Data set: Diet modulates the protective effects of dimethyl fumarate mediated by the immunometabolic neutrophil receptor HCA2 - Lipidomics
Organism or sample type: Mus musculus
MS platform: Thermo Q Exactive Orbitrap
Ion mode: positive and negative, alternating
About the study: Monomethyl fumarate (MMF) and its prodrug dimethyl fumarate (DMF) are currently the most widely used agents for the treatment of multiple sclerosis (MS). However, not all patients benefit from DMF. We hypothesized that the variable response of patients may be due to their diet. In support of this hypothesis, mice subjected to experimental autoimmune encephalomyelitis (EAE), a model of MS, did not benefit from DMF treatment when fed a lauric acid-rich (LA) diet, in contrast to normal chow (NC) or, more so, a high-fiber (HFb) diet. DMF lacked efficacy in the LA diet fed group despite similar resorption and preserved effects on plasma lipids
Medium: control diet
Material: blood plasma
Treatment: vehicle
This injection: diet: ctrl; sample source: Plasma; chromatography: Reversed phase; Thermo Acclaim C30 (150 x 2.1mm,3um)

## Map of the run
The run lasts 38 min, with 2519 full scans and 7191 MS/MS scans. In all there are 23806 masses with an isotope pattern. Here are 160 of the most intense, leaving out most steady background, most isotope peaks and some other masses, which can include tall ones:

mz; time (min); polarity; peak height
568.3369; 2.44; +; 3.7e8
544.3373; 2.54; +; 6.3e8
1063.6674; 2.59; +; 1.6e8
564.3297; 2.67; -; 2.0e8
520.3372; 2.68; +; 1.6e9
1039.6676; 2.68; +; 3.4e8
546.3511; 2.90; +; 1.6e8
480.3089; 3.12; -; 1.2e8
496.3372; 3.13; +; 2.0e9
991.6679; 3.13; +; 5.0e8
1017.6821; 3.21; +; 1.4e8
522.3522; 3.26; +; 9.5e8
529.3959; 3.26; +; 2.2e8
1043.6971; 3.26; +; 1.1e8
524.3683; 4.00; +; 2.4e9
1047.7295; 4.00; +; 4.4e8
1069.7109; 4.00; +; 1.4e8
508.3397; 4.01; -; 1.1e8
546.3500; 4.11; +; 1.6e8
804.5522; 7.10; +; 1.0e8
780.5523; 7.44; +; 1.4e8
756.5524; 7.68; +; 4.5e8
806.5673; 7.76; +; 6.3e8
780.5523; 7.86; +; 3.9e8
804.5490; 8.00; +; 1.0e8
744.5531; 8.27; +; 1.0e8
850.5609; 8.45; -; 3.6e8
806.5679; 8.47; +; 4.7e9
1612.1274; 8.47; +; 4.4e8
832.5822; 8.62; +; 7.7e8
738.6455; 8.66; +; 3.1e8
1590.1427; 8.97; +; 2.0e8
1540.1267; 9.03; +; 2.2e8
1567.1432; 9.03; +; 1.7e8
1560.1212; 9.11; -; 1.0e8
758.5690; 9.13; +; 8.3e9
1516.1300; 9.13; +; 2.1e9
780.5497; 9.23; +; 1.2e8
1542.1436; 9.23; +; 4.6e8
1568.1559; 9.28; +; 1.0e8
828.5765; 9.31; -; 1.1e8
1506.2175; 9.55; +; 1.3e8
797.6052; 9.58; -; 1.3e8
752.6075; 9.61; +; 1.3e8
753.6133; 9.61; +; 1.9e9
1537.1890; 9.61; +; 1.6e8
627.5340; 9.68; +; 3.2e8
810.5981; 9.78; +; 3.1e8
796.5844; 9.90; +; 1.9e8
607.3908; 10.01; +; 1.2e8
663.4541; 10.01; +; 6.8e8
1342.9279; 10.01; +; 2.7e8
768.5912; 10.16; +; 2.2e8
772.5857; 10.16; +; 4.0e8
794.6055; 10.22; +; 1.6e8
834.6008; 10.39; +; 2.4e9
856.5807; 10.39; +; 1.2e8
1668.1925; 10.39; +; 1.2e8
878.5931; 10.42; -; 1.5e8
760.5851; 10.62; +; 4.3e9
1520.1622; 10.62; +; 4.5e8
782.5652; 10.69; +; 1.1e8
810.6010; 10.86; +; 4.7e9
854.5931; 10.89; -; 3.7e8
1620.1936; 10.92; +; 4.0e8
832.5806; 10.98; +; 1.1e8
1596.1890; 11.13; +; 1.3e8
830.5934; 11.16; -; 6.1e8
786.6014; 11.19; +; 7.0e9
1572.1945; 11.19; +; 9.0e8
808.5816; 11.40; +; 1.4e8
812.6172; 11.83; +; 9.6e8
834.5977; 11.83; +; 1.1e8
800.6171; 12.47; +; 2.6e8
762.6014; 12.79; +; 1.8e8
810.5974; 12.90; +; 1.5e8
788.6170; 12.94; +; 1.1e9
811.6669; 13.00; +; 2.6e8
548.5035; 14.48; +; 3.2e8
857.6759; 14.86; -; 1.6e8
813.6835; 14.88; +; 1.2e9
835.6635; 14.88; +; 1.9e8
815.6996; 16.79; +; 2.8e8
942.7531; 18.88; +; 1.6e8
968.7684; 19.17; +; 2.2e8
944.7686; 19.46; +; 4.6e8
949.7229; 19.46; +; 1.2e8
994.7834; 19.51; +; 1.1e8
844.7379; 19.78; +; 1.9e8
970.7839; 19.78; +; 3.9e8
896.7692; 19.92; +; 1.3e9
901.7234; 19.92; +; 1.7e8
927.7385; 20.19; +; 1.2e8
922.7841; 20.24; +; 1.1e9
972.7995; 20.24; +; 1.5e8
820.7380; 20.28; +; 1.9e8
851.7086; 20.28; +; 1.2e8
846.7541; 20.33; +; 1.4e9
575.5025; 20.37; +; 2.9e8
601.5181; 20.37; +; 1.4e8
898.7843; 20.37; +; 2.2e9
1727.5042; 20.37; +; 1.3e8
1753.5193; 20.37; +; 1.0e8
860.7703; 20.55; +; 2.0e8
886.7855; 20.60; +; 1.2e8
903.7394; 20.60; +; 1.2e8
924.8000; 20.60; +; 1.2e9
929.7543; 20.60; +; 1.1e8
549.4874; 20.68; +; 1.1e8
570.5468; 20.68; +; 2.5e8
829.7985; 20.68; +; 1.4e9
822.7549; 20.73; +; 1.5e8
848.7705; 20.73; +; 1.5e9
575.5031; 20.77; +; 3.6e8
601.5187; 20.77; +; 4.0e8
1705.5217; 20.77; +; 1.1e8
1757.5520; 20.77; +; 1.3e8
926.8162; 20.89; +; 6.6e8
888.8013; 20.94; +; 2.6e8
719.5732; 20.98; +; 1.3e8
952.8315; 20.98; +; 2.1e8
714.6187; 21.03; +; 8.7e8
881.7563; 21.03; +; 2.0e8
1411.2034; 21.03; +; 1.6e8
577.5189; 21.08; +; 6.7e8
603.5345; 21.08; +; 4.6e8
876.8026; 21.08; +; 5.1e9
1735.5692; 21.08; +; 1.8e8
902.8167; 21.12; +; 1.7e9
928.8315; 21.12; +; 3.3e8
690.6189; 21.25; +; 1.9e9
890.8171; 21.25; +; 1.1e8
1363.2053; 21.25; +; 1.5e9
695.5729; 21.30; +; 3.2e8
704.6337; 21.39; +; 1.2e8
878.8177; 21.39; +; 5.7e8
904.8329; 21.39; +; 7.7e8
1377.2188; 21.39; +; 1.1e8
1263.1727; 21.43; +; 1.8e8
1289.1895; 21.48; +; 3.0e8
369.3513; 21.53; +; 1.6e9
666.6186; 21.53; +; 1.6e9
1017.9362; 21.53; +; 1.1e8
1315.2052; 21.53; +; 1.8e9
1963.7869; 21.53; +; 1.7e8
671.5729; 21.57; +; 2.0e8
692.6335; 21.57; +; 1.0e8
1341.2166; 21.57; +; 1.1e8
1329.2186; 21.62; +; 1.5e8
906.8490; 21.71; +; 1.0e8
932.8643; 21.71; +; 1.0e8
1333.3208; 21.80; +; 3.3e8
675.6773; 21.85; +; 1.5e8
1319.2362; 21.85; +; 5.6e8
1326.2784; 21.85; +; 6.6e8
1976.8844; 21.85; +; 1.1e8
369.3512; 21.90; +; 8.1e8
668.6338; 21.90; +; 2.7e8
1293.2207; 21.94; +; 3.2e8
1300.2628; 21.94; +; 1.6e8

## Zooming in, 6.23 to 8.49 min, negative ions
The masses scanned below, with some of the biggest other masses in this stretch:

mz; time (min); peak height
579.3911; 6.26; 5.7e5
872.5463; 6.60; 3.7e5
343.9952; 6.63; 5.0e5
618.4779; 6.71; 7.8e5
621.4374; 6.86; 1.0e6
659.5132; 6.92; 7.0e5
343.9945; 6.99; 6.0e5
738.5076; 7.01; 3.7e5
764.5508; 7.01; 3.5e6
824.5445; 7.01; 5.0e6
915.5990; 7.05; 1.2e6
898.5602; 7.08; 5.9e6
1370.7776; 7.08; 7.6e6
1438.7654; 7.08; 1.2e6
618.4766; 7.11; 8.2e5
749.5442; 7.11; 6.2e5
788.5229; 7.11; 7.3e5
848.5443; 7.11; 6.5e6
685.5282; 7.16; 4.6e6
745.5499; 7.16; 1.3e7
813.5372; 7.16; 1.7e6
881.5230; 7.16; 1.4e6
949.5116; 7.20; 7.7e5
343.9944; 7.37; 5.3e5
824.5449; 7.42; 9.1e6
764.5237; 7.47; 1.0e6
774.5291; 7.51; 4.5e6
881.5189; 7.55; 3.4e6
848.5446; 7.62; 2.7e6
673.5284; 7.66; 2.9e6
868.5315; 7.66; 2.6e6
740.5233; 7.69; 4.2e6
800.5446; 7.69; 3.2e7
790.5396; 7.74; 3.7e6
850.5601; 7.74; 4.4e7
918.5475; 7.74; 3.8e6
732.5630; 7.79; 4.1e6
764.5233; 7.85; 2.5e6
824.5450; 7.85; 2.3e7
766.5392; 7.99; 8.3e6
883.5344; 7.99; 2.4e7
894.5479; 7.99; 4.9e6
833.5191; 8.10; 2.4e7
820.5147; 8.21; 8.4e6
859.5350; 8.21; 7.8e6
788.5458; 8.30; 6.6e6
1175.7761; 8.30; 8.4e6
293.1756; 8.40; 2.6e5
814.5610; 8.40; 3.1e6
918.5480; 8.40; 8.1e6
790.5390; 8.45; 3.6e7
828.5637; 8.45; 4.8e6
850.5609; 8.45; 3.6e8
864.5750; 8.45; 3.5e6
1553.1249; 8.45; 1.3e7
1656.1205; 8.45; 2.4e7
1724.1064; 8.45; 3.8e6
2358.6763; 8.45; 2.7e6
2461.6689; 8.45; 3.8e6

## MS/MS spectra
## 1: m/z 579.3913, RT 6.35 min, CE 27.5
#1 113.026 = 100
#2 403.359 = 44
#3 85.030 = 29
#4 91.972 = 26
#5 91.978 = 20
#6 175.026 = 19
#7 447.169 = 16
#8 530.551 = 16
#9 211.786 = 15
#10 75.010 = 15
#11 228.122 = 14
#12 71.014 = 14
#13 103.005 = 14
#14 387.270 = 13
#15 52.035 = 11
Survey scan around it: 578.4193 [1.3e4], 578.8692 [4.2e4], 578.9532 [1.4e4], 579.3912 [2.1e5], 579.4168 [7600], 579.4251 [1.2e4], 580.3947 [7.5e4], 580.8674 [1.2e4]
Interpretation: Tentative composition C33H55O8-.
Annotated peaks: 71.014 C3H3O2-; 75.010 C2H3O3-; 85.030 C4H5O2-; 113.026 C5H5O3-; 175.026 C6H7O6-; 403.359 C27H47O2-

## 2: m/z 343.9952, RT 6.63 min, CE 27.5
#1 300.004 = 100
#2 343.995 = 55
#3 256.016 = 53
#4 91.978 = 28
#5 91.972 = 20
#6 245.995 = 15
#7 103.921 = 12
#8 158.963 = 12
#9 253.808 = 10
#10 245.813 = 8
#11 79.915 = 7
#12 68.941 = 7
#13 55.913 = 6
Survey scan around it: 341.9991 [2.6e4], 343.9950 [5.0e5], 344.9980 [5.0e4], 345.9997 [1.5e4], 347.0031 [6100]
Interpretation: No formula scored well. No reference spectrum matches.

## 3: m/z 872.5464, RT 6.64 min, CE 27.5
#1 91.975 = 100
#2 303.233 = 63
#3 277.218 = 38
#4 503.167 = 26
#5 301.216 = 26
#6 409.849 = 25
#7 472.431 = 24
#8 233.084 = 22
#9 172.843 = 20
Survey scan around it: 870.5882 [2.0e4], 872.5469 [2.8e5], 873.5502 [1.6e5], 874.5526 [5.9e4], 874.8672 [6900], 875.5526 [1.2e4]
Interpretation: Ion C49H79NO10P-, likely [M+HCOO]- of C48H78NO8P; structure open. Class: Glycerophospholipids.
Annotated peaks: 233.084 C13H13O4-; 277.218 C18H29O2-; 303.233 C20H31O2-

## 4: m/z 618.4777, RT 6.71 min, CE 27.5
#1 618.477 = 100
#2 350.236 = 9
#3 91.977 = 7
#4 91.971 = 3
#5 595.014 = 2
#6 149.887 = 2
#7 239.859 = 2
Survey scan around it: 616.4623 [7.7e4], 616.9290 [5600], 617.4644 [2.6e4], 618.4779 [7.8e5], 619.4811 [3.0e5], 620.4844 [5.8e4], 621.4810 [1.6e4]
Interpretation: Tentative composition C34H68NO6S-. A better scan would help confirm this.

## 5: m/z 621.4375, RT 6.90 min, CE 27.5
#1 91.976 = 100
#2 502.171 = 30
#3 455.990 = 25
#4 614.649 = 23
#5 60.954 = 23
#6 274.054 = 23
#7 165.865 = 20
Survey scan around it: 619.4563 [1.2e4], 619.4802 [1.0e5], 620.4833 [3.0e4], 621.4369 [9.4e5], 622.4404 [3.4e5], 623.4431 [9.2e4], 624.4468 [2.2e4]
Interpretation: Tentative composition C36H61O8-. A better scan would help confirm this. Some main peaks are unassigned, so the spectrum may be mixed.

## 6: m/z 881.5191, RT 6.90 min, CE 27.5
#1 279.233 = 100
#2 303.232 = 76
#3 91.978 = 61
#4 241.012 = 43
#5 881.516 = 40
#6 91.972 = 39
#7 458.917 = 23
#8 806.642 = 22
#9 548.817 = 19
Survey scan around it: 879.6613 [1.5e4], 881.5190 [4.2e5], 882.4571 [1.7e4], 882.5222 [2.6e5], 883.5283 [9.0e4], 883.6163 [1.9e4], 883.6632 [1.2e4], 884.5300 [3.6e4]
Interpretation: Fragments are those of a phosphatidylinositol. Mass fits PI 18:2_20:4, C47H79O13P, as [M-H]-.
Annotated peaks: 241.012 C6H10O8P-; 279.233 C18H31O2-; 303.232 C20H31O2-; 881.516 precursor

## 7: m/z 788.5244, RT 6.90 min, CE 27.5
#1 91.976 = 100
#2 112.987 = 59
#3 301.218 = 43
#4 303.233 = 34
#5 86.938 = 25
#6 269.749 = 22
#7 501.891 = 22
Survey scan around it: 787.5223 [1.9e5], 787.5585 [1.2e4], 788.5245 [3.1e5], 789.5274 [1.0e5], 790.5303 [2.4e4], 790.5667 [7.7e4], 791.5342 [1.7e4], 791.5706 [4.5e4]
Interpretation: Tentative composition C45H75NO8P-.
Annotated peaks: 112.987 C4HO4-; 301.218 C20H29O2-; 303.233 C20H31O2-

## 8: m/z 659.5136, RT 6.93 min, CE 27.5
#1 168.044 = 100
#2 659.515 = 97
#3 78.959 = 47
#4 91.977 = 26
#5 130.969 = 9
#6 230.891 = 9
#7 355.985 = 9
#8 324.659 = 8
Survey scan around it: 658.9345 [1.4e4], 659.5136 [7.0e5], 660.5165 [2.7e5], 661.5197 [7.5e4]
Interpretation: Ion C36H72N2O6P-, likely [M-H]- of C36H73N2O6P; structure open.
Annotated peaks: 78.959 O3P-; 168.044 C4H11NO4P-; 659.515 precursor

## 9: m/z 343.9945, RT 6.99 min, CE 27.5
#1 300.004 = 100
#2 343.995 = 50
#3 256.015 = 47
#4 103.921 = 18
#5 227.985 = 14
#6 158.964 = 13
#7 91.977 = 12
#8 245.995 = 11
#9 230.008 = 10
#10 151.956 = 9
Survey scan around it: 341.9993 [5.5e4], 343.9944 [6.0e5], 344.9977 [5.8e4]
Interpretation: Neutral losses: CO2 to 300.004. No formula scored well. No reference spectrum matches.

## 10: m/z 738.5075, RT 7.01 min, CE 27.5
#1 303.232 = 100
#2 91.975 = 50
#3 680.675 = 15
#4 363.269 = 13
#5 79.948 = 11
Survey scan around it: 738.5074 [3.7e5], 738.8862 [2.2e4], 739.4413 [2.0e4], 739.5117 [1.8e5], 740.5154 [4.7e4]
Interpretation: Probably PE 36:4, C41H74NO8P, as [M-H]-.
Annotated peaks: 303.232 C20H31O2-

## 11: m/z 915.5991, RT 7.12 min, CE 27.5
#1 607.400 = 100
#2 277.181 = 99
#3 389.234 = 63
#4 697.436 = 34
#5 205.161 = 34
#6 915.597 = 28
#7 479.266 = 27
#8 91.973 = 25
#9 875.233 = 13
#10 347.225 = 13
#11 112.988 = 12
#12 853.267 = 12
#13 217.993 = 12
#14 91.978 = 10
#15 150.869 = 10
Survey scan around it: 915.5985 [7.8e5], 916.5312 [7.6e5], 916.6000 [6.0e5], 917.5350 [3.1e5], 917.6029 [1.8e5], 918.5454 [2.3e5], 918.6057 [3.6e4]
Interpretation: [M-H]- of C56H84O10; a weak lead is CC(C)(C)c1cc(CCC(=O)OCC(CO)(COC(=O)CCc2cc(C(C)(C)C)c(O)c(C(C)(C)C)c2)COC(=O)CCc2cc(C(C)(C)C)c(O)c(C(C)(C)C)c2)cc(C(C)(C)C)c1O or something close to it. Class: Benzene and substituted derivatives.
Annotated peaks: 112.988 C4HO4-; 205.161 C14H21O-; 277.181 C17H25O3-; 347.225 C21H31O4-; 389.234 C23H33O5-; 479.266 C26H39O8-; 607.400 C38H55O6-; 697.436 C41H61O9-; 915.597 precursor
Possible structures for C56H84O10 [M-H]- (probability): CC(C)(C)c1cc(CCC(=O)OCC(CO)(COC(=O)CCc2cc(C(C)(C)C)c(O)c(C(C)(C)C)c2)COC(=O)CCc2cc(C(C)(C)C)c(O)c(C(C)(C)C)c2)cc(C(C)(C)C)c1O 36%; other 64%

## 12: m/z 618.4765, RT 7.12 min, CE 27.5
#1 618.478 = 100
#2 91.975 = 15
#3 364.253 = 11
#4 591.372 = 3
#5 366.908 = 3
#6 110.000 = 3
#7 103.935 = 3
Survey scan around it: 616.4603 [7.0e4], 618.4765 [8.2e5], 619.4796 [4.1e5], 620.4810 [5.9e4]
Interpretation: Tentative formulas, best first: C34H68NO6S-, score 0.13; C37H64NO6-, score 0.08. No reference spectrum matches.

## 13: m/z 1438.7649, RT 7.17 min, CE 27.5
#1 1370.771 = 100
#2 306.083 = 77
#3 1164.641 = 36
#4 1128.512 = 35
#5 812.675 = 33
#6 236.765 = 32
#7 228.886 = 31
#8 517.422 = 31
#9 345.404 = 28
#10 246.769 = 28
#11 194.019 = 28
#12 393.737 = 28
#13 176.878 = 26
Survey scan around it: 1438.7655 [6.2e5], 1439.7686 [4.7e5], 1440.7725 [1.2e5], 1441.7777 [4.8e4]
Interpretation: [M-H+HCOONa]- of C65H117N3O27; a weak lead is CCCCCCCCCCCCCC=CC(O)C(COC1OC(CO)C(OC2OC(CO)C(OC3OC(CO)C(O)C(O)C3NC(C)=O)C(OC3(C(=O)O)CC(O)C(NC(=O)CO)C(C(O)C(O)CO)O3)C2O)C(O)C1O)NC(=O)CCCCCCCCCCCCCCC or something close to it. This ion alone may not settle the call.
Annotated peaks: 194.019 C5H5N3NaO4-

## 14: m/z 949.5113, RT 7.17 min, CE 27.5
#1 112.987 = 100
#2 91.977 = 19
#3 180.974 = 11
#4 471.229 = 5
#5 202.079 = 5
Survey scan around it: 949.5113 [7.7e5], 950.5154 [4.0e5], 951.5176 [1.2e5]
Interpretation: This mass peaks at the same time as that of scan 6, and the two masses fit one molecule, C47H79O13P, as [M-H]- there and [M-H+HCOONa]- here. That would make the ion C48H79NaO15P-.
Annotated peaks: 112.987 C2H2NaO4-

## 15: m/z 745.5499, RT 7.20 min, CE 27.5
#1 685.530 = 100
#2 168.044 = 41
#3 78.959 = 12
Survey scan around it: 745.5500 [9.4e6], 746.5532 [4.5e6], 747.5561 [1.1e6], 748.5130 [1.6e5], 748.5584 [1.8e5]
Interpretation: [M+HCOO]- of SM 34:2;O2, C39H77N2O6P.
Annotated peaks: 78.959 O3P-; 168.044 C4H11NO4P-; 685.530 C38H74N2O6P- (loss of C2H4O2)

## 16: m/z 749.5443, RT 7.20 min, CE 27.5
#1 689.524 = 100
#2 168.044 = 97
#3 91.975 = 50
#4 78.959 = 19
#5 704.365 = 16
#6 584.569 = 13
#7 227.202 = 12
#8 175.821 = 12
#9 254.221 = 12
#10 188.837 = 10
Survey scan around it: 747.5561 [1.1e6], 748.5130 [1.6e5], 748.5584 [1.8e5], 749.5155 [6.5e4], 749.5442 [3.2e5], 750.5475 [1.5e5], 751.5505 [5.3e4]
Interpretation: Probably SM 33:1;O3, C38H77N2O7P, as [M+HCOO]-.
Annotated peaks: 78.959 O3P-; 168.044 C4H11NO4P-; 227.202 C14H27O2-; 689.524 C37H74N2O7P- (loss of C2H4O2)

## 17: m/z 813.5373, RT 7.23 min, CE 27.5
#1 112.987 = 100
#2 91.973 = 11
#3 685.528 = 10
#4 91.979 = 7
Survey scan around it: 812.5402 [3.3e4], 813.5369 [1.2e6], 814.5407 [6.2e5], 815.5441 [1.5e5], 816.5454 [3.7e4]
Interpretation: Appears at about the same time as scan 15, and together they fit one molecule, C39H77N2O6P, as [M+HCOO]- there and [M+HCOO+HCOONa]- here. That would make the ion C41H79N2NaO10P-.

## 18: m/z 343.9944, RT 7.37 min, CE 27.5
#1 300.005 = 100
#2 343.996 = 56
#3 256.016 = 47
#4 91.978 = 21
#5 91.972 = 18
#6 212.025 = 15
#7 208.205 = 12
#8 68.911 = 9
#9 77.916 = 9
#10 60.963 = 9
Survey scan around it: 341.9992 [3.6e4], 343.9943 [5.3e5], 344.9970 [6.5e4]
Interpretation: Neutral losses: CO2 to 300.005. No formula scored well. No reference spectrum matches.

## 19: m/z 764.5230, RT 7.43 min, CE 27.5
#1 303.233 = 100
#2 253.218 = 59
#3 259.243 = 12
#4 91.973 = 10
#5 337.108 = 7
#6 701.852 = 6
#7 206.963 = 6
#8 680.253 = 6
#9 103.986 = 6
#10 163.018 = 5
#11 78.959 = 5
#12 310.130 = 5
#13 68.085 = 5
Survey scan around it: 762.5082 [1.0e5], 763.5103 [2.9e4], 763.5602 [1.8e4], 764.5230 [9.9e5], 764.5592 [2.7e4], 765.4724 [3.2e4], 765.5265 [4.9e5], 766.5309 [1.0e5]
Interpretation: Ion C43H75NO8P-, likely [M-H]- of C43H76NO8P; structure open. Class: Glycerophospholipids.
Annotated peaks: 78.959 O3P-; 163.018 C5H8O4P-; 253.218 C16H29O2-; 259.243 C19H31-; 303.233 C20H31O2-
Possible structures for C43H76NO8P [M-H]- (probability): CCCCCC=CCC=CCC=CCC=CCCCC(=O)OC(COC(=O)CCCCCCCC=CCCCCCC)COP(=O)(O)OCCN(C)C 29%; CCCCCC=CCC=CCC=CCC=CCCCC(=O)OCC(COP(=O)(O)OCCN(C)C)OC(=O)CCCCCCCC=CCCCCCC 17%; other 54%

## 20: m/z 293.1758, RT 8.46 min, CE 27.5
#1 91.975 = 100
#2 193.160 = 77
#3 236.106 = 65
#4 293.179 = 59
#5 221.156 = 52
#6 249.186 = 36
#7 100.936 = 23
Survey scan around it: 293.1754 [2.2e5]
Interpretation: Ion C17H25O4-, likely [M-H]- of C17H26O4; structure open.
Annotated peaks: 193.160 C13H21O-; 221.156 C14H21O2- (loss of C3H4O2); 236.106 C13H16O4-•; 249.186 C16H25O2- (loss of CO2); 293.179 precursor
Possible structures for C17H26O4 [M-H]- (probability): CC(C)(C)C1=CC(O)(CCC(=O)O)C=C(C(C)(C)C)C1=O 9%; CCOC(=O)C1=CC(O)(C(C)(C)C)C(=O)C(C(C)(C)C)=C1 3%; other 88%

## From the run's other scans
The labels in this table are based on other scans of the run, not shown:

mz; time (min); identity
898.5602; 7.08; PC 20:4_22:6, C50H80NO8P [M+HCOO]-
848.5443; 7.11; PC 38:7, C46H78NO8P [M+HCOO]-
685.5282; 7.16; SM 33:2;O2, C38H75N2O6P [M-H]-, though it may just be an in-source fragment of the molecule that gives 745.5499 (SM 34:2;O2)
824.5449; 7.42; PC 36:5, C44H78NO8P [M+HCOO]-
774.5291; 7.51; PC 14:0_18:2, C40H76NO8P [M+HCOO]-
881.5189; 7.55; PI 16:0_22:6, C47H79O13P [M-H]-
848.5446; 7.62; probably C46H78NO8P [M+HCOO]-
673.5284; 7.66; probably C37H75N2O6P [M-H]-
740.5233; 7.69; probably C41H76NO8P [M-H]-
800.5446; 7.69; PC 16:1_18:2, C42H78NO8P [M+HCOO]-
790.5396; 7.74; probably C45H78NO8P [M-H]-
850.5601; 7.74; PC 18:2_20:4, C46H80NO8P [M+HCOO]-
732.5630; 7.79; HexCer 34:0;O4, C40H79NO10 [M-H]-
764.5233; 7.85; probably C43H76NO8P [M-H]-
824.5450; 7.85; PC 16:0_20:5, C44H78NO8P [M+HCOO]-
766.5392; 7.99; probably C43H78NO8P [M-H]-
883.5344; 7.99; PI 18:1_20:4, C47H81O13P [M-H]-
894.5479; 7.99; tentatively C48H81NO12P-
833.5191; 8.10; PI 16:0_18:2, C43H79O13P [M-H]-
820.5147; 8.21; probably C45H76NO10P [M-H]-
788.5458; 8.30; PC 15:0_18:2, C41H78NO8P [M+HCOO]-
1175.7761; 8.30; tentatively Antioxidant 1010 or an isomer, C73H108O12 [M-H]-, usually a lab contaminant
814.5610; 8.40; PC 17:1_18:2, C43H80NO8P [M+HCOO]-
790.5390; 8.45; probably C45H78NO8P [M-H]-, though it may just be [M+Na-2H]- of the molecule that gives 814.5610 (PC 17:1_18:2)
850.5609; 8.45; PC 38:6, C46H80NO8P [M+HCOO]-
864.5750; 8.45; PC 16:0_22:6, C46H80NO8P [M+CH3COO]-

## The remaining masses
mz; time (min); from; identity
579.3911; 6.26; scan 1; tentatively C33H55O8-
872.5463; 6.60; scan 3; probably C48H78NO8P [M+HCOO]-
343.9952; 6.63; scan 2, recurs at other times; unknown (perhaps background, or a peak's tail)
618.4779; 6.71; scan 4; tentatively C34H68NO6S-
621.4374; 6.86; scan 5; tentatively C36H61O8- (the spectrum may be mixed)
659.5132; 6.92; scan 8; probably C36H73N2O6P [M-H]-
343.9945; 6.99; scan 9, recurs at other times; unknown (perhaps background, or a peak's tail)
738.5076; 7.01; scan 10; likely PE 36:4, C41H74NO8P [M-H]-
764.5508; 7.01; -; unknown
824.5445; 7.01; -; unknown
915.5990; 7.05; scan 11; tentatively CC(C)(C)c1cc(CCC(=O)OCC(CO)(COC(=O)CCc2cc(C(C)(C)C)c(O)c(C(C)(C)C)c2)COC(=O)CCc2cc(C(C)(C)C)c(O)c(C(C)(C)C)c2)cc(C(C)(C)C)c1O or an isomer, C56H84O10 [M-H]-, usually a lab contaminant
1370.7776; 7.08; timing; probably [M-H]- of the molecule that gives 1438.7654 (C65H117N3O27)
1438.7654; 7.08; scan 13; tentatively CCCCCCCCCCCCCC=CC(O)C(COC1OC(CO)C(OC2OC(CO)C(OC3OC(CO)C(O)C(O)C3NC(C)=O)C(OC3(C(=O)O)CC(O)C(NC(=O)CO)C(C(O)C(O)CO)O3)C2O)C(O)C1O)NC(=O)CCCCCCCCCCCCCCC or an isomer, C65H117N3O27 [M-H+HCOONa]-
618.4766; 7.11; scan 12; unknown
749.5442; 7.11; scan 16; likely SM 33:1;O3, C38H77N2O7P [M+HCOO]-
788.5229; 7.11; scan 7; tentatively C45H75NO8P-
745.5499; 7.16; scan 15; SM 34:2;O2, C39H77N2O6P [M+HCOO]-
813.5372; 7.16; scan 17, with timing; probably [M+HCOO+HCOONa]- of the molecule that gives 745.5499 (SM 34:2;O2)
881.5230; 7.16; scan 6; PI 18:2_20:4, C47H79O13P [M-H]-
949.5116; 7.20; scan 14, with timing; probably [M-H+HCOONa]- of the molecule that gives 881.5230 (PI 18:2_20:4)
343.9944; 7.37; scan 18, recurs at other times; unknown (perhaps background, or a peak's tail)
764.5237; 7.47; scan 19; probably C43H76NO8P [M-H]-
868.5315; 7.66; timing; probably [M+HCOO+HCOONa]- of the molecule that gives 800.5446 (PC 16:1_18:2)
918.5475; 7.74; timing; probably [M+HCOO+HCOONa]- of the molecule that gives 850.5601 (PC 18:2_20:4)
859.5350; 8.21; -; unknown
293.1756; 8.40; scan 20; probably C17H26O4 [M-H]-
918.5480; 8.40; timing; probably [M+HCOO+HCOONa]- of the molecule that gives 850.5609 (PC 38:6)
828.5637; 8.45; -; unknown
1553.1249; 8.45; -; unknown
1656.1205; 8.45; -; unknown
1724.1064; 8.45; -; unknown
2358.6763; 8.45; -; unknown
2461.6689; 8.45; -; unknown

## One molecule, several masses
- At 7.08 min, 2 masses probably come from one molecule, tentatively CCCCCCCCCCCCCC=CC(O)C(COC1OC(CO)C(OC2OC(CO)C(OC3OC(CO)C(O)C(O)C3NC(C)=O)C(OC3(C(=O)O)CC(O)C(NC(=O)CO)C(C(O)C(O)CO)O3)C2O)C(O)C1O)NC(=O)CCCCCCCCCCCCCCC or an isomer (C65H117N3O27): 1438.7654 [M-H+HCOONa]- and 1370.7776 [M-H]-.
- At 7.16 min, 2 masses probably come from one molecule, SM 34:2;O2 (C39H77N2O6P): 745.5499 [M+HCOO]- and 813.5372 [M+HCOO+HCOONa]-.
- At 7.16 min, 2 masses probably come from one molecule, PI 18:2_20:4 (C47H79O13P): 881.5230 [M-H]- and 949.5116 [M-H+HCOONa]-.
- At 7.69 min, 2 masses probably come from one molecule, PC 16:1_18:2 (C42H78NO8P): 800.5446 [M+HCOO]- and 868.5315 [M+HCOO+HCOONa]-.
- At 7.74 min, 2 masses probably come from one molecule, PC 18:2_20:4 (C46H80NO8P): 850.5601 [M+HCOO]- and 918.5475 [M+HCOO+HCOONa]-.
- At 8.45 min, 2 masses probably come from one molecule, PC 38:6 (C46H80NO8P): 850.5609 [M+HCOO]- and 918.5480 [M+HCOO+HCOONa]-.